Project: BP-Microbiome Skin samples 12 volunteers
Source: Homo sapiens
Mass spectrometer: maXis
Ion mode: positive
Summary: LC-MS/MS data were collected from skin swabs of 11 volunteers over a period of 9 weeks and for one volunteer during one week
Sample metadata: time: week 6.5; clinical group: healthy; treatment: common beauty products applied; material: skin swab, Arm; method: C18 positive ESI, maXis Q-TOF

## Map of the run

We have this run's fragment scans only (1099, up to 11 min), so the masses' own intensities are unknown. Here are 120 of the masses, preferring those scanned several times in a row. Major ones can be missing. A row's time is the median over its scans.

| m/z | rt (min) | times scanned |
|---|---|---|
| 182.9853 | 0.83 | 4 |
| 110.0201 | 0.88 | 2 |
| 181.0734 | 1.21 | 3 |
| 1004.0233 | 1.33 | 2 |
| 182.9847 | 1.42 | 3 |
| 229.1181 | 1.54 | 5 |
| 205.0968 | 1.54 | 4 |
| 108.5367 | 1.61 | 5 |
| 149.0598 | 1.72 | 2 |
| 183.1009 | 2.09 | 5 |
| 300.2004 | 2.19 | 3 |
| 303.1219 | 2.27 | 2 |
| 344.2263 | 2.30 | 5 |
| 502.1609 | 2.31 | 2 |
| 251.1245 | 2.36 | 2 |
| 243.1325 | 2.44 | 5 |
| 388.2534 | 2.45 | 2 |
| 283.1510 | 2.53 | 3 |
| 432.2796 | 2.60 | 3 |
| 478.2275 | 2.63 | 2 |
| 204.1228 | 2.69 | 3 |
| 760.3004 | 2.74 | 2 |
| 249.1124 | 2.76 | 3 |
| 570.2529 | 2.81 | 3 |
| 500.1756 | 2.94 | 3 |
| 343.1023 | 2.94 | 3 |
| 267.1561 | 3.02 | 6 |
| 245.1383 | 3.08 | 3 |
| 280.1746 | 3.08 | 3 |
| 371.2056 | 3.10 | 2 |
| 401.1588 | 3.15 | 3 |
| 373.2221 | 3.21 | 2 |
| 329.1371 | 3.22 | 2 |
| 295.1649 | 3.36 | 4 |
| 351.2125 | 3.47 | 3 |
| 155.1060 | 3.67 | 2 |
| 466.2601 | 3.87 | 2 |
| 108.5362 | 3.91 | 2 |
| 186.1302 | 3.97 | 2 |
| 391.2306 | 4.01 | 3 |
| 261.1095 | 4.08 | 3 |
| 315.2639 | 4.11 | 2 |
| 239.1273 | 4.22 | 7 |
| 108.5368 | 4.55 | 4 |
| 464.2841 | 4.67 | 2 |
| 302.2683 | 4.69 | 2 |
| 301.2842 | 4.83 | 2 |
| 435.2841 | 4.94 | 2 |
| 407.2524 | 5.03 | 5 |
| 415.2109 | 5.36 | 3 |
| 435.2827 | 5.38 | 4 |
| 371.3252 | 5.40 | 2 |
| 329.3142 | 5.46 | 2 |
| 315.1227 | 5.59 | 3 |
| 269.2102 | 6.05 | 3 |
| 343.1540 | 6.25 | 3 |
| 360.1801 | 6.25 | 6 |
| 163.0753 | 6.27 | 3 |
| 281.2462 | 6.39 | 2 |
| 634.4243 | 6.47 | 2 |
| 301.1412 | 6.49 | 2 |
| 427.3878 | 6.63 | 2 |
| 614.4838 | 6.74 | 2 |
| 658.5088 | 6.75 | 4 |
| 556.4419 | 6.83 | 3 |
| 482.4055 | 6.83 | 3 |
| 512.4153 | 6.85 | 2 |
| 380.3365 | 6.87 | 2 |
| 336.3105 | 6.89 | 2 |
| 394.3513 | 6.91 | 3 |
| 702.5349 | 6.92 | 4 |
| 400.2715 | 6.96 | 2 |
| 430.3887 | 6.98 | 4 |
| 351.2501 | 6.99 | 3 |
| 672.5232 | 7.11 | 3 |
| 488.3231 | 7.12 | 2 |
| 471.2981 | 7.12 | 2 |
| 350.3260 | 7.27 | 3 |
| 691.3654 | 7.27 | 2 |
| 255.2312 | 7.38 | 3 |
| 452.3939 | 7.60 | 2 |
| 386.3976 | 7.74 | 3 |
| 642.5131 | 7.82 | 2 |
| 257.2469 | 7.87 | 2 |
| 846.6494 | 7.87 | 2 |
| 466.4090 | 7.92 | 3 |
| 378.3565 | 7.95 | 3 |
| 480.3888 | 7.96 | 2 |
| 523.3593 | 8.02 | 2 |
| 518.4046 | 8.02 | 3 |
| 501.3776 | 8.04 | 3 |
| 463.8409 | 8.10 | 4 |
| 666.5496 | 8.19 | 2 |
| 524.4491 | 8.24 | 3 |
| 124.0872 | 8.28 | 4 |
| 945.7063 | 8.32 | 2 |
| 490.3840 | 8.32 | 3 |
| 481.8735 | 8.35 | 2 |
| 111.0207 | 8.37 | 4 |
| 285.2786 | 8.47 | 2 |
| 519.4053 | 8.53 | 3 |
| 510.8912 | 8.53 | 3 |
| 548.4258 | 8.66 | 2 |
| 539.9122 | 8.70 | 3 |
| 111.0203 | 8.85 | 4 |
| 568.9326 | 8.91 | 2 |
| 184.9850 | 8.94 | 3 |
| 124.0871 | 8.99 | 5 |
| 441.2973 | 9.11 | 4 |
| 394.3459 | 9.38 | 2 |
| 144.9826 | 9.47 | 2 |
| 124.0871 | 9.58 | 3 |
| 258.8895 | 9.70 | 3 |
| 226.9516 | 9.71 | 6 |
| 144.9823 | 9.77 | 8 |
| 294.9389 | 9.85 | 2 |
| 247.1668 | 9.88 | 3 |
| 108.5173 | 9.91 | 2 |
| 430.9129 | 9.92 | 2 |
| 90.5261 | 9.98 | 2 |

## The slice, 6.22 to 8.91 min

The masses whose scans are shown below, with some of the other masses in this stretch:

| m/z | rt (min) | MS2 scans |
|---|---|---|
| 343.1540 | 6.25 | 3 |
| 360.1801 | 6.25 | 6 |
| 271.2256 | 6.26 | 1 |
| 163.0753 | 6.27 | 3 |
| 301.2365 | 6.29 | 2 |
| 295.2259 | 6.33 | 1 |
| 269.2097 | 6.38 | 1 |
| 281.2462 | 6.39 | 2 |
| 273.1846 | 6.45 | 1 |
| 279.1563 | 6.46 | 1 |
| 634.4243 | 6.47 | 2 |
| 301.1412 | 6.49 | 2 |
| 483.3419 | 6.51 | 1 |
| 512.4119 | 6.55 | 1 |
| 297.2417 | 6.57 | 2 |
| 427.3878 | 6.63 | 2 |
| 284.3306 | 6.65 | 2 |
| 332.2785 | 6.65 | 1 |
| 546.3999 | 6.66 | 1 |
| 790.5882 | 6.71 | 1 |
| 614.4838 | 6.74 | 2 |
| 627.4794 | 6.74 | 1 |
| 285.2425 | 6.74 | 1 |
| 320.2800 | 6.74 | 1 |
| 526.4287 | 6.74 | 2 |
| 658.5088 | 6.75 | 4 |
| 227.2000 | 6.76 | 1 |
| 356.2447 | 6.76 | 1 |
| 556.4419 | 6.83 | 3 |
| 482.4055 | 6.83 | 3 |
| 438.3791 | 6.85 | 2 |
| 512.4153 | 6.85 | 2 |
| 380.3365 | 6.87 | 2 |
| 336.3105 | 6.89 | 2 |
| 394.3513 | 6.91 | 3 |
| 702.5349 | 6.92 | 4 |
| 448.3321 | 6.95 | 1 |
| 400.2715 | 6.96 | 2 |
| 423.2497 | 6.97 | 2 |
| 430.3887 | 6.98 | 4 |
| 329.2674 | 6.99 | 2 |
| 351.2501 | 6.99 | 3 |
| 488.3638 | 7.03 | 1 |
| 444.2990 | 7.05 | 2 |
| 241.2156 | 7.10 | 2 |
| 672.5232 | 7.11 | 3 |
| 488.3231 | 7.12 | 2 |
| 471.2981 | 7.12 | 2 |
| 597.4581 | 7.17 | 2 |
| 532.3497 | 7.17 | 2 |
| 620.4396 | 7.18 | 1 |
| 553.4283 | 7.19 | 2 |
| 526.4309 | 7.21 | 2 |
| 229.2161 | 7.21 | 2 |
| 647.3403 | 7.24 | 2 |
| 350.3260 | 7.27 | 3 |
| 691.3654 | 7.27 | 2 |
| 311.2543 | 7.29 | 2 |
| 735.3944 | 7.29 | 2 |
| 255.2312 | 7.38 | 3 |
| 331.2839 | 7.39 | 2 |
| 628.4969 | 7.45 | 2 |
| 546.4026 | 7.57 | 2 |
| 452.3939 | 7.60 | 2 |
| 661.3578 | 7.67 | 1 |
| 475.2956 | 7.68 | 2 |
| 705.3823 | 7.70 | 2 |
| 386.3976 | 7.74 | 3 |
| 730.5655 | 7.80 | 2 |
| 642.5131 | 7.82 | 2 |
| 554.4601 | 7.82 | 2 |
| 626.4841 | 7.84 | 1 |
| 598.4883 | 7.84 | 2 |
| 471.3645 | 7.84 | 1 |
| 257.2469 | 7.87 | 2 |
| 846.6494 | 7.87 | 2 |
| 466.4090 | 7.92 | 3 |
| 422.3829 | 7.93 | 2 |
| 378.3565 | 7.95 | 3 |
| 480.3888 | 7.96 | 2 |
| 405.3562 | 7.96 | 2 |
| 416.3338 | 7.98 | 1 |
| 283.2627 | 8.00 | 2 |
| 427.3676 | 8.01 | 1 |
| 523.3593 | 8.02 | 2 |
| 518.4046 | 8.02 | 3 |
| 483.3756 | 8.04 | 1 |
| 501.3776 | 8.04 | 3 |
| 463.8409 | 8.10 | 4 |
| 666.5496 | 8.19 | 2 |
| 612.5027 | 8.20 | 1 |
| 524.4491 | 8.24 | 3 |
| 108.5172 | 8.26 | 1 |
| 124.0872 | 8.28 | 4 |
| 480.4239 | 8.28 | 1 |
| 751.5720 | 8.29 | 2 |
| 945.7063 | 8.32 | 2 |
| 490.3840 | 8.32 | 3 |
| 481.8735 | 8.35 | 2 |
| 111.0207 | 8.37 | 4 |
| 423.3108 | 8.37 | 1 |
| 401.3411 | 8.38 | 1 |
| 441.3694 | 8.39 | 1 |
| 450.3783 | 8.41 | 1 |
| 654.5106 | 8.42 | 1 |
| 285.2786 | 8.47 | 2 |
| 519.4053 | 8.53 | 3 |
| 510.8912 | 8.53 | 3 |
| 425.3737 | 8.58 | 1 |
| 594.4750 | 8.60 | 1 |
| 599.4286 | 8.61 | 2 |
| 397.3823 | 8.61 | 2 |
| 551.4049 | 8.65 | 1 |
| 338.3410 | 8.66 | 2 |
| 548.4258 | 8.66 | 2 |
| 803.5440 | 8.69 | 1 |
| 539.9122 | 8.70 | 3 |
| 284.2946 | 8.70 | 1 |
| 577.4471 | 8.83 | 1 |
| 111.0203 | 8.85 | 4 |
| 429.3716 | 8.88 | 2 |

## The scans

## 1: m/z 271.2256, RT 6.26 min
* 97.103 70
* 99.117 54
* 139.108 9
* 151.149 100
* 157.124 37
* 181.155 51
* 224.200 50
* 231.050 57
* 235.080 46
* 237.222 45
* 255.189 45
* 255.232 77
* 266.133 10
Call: Best ion formula, uncertain: C16H31O3+. A better scan would help confirm this.

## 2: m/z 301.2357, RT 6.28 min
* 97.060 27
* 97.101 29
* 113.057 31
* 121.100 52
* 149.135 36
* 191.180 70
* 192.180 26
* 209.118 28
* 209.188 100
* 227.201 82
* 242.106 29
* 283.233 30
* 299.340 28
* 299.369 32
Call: A weak lead: MG 14:1, C17H32O4, [M+H]+. Much of the strong signal is not assigned to this ion.

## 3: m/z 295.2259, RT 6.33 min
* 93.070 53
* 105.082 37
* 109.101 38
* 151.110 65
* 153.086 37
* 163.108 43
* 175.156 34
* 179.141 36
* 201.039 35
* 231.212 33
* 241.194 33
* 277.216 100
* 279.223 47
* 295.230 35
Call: The ion is C18H31O3+. Much of the strong signal is not assigned to this ion.

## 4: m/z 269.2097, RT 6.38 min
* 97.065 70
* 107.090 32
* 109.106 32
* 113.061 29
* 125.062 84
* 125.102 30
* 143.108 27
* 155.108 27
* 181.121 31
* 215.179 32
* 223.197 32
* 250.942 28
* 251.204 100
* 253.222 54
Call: Best ion formula, uncertain: C16H29O3+. A better scan would help confirm this. Much of the strong signal is not assigned to this ion.

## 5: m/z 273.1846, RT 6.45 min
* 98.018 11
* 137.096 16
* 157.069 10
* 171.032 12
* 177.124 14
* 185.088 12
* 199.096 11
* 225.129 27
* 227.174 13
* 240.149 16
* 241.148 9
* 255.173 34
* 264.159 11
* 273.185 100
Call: Best ion formula, uncertain: C18H25O2+.

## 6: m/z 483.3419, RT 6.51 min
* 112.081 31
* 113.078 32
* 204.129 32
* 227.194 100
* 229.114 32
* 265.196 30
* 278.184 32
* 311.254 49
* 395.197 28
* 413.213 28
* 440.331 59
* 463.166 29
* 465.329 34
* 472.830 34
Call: Mass differences fit H2O to 465.329. No formula scored well. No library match.

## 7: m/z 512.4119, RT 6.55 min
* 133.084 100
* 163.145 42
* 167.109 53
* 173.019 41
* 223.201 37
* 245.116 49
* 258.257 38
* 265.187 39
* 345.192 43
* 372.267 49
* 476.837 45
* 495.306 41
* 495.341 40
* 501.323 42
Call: Best ion formula, uncertain: C26H58NO8+. A better scan would help confirm this. Much of the strong signal is not assigned to this ion.

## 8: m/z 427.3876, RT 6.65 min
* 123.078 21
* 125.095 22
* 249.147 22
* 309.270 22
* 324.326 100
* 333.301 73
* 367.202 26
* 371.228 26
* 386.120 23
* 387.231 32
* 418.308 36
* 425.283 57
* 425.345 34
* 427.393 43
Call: The ion is C25H51N2O3+. A better scan would help confirm this. Much of the strong signal is not assigned to this ion.

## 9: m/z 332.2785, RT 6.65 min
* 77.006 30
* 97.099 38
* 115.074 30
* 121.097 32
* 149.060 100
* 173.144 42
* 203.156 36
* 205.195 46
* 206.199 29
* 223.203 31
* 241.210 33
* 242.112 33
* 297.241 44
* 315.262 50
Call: Best ion formula, uncertain: C18H38NO4+. A better scan would help confirm this. Much of the strong signal is not assigned to this ion.

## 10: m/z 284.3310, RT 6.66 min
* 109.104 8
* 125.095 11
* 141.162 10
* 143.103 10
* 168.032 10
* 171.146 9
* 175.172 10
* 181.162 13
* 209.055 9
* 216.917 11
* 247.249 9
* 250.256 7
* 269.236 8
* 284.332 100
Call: By mass alone: 141.162 C10H21+. No formula scored well. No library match.

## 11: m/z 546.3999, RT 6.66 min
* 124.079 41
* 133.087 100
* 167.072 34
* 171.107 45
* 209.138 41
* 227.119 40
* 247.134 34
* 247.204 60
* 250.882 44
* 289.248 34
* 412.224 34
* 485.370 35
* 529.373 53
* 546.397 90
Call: Best ion formula, uncertain: C29H56NO8+.

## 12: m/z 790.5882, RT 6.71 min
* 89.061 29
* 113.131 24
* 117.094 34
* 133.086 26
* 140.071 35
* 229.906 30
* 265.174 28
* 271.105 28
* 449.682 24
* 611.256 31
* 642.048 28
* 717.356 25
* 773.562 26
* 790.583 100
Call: Best ion formula, uncertain: C39H84NO14+. The call may need more than this one scan. Much of the strong signal is not assigned to this ion.

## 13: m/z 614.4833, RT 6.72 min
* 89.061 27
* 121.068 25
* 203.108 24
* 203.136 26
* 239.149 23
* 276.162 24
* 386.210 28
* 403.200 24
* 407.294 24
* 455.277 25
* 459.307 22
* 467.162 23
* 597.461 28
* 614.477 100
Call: The ion is C31H68NO10+. A better scan would help confirm this. Much of the strong signal is not assigned to this ion.

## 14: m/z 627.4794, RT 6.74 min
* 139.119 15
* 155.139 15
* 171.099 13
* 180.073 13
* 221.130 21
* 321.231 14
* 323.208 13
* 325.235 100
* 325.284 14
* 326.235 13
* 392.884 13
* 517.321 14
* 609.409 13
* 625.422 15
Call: Best ion formula, uncertain: C34H68NaO8+. This ion alone may not settle the call. Much of the strong signal is not assigned to this ion.

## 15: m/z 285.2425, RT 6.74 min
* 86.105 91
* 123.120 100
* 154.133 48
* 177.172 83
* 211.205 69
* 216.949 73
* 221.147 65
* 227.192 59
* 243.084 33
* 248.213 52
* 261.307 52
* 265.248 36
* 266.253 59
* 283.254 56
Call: Best ion formula, uncertain: C17H33O3+. This ion alone may not settle the call.

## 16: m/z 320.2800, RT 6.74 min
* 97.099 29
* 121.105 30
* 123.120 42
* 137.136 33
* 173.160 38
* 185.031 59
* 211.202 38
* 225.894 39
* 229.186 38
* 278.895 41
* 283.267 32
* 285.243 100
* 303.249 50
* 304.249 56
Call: Best ion formula, uncertain: C17H38NO4+. Much of the strong signal is not assigned to this ion.

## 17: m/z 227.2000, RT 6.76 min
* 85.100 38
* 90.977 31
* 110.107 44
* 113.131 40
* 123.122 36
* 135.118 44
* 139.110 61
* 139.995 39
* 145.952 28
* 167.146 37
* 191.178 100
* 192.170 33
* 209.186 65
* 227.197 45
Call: Ion C14H27O2+, likely [M+H]+ of C14H26O2; structure open. Much of the strong signal is not assigned to this ion.

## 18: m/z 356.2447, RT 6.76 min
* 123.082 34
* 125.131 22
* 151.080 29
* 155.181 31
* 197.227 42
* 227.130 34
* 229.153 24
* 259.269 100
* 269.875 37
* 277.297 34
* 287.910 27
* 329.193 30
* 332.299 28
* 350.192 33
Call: Best ion formula, uncertain: C19H34NO5+. A better scan would help confirm this. Much of the strong signal is not assigned to this ion.

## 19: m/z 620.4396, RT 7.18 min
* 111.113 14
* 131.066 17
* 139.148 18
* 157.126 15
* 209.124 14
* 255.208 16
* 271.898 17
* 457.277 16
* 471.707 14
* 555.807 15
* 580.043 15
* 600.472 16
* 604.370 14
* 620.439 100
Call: Best ion formula, uncertain: C30H63NNaO10+. This ion alone may not settle the call.

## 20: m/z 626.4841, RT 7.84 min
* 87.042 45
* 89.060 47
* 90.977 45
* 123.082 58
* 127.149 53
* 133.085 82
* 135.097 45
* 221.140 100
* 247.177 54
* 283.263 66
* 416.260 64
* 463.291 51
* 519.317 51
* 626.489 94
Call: The ion is C32H68NO10+. A better scan would help confirm this.

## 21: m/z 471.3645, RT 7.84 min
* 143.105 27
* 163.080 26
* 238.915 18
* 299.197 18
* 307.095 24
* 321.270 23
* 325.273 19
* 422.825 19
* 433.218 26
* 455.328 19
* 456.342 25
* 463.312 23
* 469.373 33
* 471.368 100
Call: The ion is C25H52NaO6+. This ion alone may not settle the call. Much of the strong signal is not assigned to this ion.

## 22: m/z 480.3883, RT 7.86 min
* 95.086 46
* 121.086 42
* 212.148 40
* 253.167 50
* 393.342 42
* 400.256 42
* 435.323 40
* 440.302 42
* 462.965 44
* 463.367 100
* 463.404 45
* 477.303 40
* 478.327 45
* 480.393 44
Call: By mass alone: 121.086 C5H13O3+, 95.086 C7H11+. No formula scored well. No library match.

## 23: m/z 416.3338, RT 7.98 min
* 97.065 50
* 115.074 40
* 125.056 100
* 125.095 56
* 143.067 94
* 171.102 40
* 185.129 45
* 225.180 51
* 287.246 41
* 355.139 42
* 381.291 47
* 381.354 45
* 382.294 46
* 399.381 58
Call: Best ion formula, uncertain: C23H46NO5+. A better scan would help confirm this. Much of the strong signal is not assigned to this ion.

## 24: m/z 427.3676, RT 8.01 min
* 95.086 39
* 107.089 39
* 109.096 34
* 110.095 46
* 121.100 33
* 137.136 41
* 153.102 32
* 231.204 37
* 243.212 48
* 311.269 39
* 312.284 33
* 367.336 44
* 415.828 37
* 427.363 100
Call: By mass alone: 95.086 C7H11+. Candidate ion formulas, none certain: C28H47N2O+ 0.28. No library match.

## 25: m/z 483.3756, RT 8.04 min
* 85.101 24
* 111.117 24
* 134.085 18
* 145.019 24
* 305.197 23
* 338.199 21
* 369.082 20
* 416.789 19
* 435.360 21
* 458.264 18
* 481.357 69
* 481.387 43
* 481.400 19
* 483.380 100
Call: By mass alone: 111.117 C8H15+, 85.101 C6H13+. No formula scored well. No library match.

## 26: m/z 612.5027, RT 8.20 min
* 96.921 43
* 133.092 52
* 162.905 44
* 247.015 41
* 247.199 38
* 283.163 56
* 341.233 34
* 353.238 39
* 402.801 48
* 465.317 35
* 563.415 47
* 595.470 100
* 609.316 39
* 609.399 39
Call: Best ion formula, uncertain: C32H70NO9+. A better scan would help confirm this. Much of the strong signal is not assigned to this ion.

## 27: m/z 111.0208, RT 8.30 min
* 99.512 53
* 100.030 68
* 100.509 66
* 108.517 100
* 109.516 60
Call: Best ion formula, uncertain: C2H8O3P+. A better scan would help confirm this. Much of the strong signal is not assigned to this ion.

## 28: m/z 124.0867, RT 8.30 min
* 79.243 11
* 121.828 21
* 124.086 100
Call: The ion is C6H10N3+. A better scan would help confirm this.

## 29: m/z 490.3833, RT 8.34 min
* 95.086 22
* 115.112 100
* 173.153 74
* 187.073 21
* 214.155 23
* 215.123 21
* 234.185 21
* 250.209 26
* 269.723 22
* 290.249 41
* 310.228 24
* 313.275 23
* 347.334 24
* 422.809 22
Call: By mass alone: 95.086 C7H11+. No formula scored well. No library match.

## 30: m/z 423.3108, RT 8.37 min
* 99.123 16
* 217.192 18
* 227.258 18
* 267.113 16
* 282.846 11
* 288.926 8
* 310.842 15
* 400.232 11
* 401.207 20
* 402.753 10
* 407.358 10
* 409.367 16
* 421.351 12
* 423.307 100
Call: Best ion formula, uncertain: C23H44NaO5+. This ion alone may not settle the call.

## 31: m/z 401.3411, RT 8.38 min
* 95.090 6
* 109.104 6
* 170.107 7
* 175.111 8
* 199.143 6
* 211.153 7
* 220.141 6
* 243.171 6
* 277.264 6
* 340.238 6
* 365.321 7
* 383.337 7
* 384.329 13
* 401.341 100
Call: Best ion formula, uncertain: C27H45O2+.

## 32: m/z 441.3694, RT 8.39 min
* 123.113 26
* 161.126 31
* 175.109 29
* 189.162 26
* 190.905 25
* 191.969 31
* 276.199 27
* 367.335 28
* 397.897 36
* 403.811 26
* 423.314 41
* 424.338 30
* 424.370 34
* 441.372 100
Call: Best ion formula, uncertain: C30H49O2+. A better scan would help confirm this. Much of the strong signal is not assigned to this ion.

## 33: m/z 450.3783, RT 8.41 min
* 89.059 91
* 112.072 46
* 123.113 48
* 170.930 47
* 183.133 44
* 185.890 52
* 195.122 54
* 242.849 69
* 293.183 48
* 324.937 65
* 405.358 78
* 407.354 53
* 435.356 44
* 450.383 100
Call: Mass differences fit CH3NO to 405.358. By mass alone: 89.059 C4H9O2+. Possible markers: 89.059 (polyethylene glycol unit). No formula scored well. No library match.

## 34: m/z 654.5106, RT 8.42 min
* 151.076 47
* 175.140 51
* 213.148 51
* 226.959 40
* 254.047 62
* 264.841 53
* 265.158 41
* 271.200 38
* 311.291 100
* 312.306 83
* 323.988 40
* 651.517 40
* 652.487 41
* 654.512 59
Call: Best ion formula, uncertain: C34H72NO10+. A better scan would help confirm this. Much of the strong signal is not assigned to this ion.

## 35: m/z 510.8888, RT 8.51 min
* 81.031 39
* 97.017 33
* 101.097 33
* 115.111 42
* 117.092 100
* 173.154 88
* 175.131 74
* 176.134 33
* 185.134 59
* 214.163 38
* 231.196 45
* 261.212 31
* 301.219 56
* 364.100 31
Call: By mass alone: 117.092 C6H13O2+, 101.097 C6H13O+. No formula scored well. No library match.

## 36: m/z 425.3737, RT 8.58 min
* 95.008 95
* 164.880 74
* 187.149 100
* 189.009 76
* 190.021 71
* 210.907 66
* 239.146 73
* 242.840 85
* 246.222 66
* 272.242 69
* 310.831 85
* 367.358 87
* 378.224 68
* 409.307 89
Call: Best ion formula, uncertain: C30H49O+. A better scan would help confirm this. Much of the strong signal is not assigned to this ion.

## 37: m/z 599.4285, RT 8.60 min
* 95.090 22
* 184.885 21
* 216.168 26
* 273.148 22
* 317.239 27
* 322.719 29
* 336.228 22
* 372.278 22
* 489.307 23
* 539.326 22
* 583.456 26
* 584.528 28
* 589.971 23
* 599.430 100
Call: Best ion formula, uncertain: C35H60NaO6+. This ion alone may not settle the call. Much of the strong signal is not assigned to this ion.

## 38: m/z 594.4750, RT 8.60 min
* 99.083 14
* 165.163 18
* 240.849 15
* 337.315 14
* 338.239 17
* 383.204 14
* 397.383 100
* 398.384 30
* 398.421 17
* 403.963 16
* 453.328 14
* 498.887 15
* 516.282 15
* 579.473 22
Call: Tentatively Daucosterol, CCC(CCC(C)C1CCC2C3CC=C4CC(OC5OC(CO)C(O)C(O)C5O)CCC4(C)C3CCC12C)C(C)C or a related isomer (C35H60O6, [M+NH4]+).

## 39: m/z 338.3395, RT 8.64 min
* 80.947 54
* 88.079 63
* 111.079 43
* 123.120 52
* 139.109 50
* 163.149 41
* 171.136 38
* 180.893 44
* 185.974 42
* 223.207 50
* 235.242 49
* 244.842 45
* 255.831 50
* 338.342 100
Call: The ion is C22H44NO+. A better scan would help confirm this. Much of the strong signal is not assigned to this ion.

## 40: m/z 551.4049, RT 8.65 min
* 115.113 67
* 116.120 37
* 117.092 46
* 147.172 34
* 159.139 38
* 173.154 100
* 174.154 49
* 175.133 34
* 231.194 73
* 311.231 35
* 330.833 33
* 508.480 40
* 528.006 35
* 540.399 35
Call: By mass alone: 159.139 C9H19O2+, 117.092 C6H13O2+. No formula scored well. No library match.

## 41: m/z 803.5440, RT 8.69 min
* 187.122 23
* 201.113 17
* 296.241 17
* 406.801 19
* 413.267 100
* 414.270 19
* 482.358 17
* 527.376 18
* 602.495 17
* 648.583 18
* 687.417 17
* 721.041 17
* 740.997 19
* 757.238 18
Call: Best ion formula, uncertain: C48H76NaO8+. Much of the strong signal is not assigned to this ion.

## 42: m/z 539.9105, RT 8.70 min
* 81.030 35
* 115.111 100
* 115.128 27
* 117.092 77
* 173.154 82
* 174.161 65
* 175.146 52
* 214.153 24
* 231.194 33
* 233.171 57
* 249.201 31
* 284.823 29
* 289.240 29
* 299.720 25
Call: By mass alone: 174.161 C8H20N3O+, 117.092 C6H13O2+. No formula scored well. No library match.

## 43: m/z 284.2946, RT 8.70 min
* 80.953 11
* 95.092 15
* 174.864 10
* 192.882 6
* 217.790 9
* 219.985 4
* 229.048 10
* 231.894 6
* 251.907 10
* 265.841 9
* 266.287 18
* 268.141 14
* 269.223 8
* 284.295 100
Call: Best ion formula, uncertain: C18H38NO+. A better scan would help confirm this.

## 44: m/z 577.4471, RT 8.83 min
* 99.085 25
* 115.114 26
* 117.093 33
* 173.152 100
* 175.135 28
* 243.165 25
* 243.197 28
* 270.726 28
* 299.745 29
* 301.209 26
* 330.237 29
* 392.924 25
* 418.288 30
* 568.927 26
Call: Best ion formula, uncertain: C35H61O6+. A better scan would help confirm this. Much of the strong signal is not assigned to this ion.

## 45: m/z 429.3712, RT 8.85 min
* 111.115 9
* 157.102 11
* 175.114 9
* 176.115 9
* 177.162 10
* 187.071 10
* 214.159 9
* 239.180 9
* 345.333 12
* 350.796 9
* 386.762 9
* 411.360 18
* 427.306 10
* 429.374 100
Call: Best ion formula, uncertain: C29H49O2+.

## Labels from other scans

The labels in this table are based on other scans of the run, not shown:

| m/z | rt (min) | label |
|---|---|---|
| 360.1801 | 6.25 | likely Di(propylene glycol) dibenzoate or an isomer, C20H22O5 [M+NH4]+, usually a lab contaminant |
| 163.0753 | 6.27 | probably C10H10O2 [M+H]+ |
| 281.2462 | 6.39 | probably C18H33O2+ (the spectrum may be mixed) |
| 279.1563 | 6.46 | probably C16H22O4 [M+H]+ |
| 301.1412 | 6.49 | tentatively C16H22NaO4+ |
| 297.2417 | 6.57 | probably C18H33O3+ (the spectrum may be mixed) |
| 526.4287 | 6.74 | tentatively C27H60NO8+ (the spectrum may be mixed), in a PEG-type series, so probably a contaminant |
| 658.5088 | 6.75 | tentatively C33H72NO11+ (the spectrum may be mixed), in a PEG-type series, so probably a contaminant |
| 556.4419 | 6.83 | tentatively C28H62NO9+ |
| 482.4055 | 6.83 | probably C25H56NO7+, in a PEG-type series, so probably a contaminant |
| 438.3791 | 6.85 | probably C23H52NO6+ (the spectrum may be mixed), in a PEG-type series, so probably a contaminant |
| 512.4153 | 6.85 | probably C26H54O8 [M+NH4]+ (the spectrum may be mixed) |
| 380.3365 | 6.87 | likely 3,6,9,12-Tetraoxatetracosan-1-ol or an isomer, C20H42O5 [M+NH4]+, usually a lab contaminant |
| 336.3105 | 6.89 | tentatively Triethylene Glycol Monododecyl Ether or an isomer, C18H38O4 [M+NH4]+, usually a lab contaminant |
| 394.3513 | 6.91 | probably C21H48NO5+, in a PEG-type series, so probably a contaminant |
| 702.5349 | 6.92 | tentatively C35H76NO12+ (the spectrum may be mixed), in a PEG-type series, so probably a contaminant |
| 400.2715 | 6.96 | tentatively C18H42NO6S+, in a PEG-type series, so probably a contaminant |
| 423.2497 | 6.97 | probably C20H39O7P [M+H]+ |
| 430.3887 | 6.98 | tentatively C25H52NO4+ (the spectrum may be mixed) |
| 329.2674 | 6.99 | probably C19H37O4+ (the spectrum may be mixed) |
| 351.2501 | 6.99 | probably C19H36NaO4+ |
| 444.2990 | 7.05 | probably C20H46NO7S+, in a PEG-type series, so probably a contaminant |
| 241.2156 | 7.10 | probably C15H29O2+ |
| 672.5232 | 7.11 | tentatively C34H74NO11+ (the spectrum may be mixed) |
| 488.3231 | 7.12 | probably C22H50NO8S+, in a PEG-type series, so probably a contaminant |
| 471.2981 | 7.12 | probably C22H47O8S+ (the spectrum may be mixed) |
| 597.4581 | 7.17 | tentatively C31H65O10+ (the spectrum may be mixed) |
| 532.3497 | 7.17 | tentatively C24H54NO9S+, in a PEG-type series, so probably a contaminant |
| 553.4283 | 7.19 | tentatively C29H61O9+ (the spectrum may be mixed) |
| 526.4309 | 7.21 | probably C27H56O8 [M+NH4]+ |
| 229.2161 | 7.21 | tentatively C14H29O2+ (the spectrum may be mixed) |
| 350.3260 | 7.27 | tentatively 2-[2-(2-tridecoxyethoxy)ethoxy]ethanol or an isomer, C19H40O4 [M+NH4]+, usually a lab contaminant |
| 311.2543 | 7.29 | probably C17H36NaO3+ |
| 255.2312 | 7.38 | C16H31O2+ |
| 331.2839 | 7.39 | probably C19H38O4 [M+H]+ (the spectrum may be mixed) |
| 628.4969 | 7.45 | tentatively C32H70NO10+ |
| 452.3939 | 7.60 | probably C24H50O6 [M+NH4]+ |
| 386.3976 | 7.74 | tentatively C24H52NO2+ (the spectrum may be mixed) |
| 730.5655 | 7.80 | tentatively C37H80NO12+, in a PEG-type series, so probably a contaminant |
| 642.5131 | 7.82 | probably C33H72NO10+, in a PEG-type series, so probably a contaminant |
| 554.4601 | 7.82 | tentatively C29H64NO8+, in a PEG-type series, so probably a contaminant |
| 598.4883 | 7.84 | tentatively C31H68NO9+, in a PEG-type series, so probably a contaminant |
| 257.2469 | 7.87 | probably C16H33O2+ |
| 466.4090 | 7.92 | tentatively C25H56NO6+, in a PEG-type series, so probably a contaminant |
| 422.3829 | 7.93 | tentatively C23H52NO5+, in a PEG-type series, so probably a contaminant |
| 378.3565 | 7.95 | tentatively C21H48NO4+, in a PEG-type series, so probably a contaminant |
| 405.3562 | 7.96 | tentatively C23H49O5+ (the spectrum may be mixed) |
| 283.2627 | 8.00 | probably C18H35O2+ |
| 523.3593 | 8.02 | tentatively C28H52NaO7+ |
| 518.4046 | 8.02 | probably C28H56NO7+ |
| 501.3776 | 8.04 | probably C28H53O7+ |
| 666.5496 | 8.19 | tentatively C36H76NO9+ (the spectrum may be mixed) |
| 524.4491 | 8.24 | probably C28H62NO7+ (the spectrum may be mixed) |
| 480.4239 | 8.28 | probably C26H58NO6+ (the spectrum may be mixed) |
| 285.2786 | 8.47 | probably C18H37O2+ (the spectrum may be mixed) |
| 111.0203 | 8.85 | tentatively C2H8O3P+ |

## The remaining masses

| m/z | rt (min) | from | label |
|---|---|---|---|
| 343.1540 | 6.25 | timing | probably [M+H]+ of the molecule that gives 360.1801 (likely Di(propylene glycol) dibenzoate or an isomer), usually a lab contaminant |
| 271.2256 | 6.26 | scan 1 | tentatively C16H31O3+ |
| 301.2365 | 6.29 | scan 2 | tentatively MG 14:1, C17H32O4 [M+H]+ (the spectrum may be mixed) |
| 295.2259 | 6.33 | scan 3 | probably C18H31O3+ (the spectrum may be mixed) |
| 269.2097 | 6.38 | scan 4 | tentatively C16H29O3+ (the spectrum may be mixed) |
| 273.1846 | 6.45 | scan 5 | tentatively C18H25O2+ |
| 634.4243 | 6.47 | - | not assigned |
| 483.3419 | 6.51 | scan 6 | not assigned |
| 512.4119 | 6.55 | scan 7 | tentatively C26H58NO8+ (the spectrum may be mixed) |
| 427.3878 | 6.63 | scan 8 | probably C25H51N2O3+ (the spectrum may be mixed) |
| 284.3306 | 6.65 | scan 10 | not assigned |
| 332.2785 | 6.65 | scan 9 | tentatively C18H38NO4+ (the spectrum may be mixed) |
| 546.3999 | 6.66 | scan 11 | tentatively C29H56NO8+ |
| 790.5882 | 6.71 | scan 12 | tentatively C39H84NO14+ (the spectrum may be mixed), in a PEG-type series, so probably a contaminant |
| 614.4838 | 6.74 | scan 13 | probably C31H68NO10+ (the spectrum may be mixed), in a PEG-type series, so probably a contaminant |
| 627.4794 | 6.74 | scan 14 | tentatively C34H68NaO8+ (the spectrum may be mixed) |
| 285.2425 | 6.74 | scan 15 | tentatively C17H33O3+ |
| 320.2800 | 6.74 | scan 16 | tentatively C17H38NO4+ (the spectrum may be mixed) |
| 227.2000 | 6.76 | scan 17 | probably C14H26O2 [M+H]+ (the spectrum may be mixed) |
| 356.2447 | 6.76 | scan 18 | tentatively C19H34NO5+ (the spectrum may be mixed), in a PEG-type series, so probably a contaminant |
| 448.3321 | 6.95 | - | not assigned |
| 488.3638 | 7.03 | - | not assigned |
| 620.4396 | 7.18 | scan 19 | tentatively C30H63NNaO10+ |
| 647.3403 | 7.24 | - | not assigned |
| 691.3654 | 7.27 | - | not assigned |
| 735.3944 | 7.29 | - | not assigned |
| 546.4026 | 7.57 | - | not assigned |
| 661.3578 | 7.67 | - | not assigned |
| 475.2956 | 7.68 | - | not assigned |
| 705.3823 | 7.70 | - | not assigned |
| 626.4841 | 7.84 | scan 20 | probably C32H68NO10+ |
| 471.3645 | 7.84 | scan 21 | probably C25H52NaO6+ (the spectrum may be mixed) |
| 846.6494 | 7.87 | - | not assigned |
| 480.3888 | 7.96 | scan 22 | not assigned |
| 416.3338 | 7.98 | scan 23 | tentatively C23H46NO5+ (the spectrum may be mixed) |
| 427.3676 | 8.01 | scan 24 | not assigned |
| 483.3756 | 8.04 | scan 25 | not assigned |
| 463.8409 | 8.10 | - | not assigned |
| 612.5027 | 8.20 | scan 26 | tentatively C32H70NO9+ (the spectrum may be mixed) |
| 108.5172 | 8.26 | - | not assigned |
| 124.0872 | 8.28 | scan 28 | probably C6H10N3+ |
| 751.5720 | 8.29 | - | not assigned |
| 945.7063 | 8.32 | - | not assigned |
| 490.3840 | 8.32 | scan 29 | not assigned |
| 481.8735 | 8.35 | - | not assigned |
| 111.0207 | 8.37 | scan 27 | tentatively C2H8O3P+ (the spectrum may be mixed) |
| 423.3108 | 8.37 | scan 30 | tentatively C23H44NaO5+ |
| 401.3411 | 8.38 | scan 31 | tentatively C27H45O2+ |
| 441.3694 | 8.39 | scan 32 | tentatively C30H49O2+ (the spectrum may be mixed) |
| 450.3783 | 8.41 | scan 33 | not assigned |
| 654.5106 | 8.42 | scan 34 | tentatively C34H72NO10+ (the spectrum may be mixed) |
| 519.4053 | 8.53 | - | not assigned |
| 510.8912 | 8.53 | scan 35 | not assigned |
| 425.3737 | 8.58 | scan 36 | tentatively C30H49O+ (the spectrum may be mixed) |
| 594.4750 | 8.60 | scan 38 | tentatively Daucosterol or an isomer, C35H60O6 [M+NH4]+ |
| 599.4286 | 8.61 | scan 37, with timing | probably [M+Na]+ of the molecule that gives 594.4750 (tentatively Daucosterol or an isomer) |
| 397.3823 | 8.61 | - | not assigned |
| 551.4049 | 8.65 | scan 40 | not assigned |
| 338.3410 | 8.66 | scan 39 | probably C22H44NO+ (the spectrum may be mixed) |
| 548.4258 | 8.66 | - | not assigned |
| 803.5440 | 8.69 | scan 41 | tentatively C48H76NaO8+ (the spectrum may be mixed) |
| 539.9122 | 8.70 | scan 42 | not assigned |
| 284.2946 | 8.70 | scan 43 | tentatively C18H38NO+ |
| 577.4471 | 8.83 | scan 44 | tentatively C35H61O6+ (the spectrum may be mixed) |
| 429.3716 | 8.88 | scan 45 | tentatively C29H49O2+ |

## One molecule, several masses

- At 6.25 min, 2 masses probably come from one molecule, likely Di(propylene glycol) dibenzoate or an isomer (C20H22O5), usually a lab contaminant: 360.1801 [M+NH4]+ and 343.1540 [M+H]+.
- At 8.60 min, 2 masses probably come from one molecule, tentatively Daucosterol or an isomer (C35H60O6): 594.4750 [M+NH4]+ and 599.4286 [M+Na]+.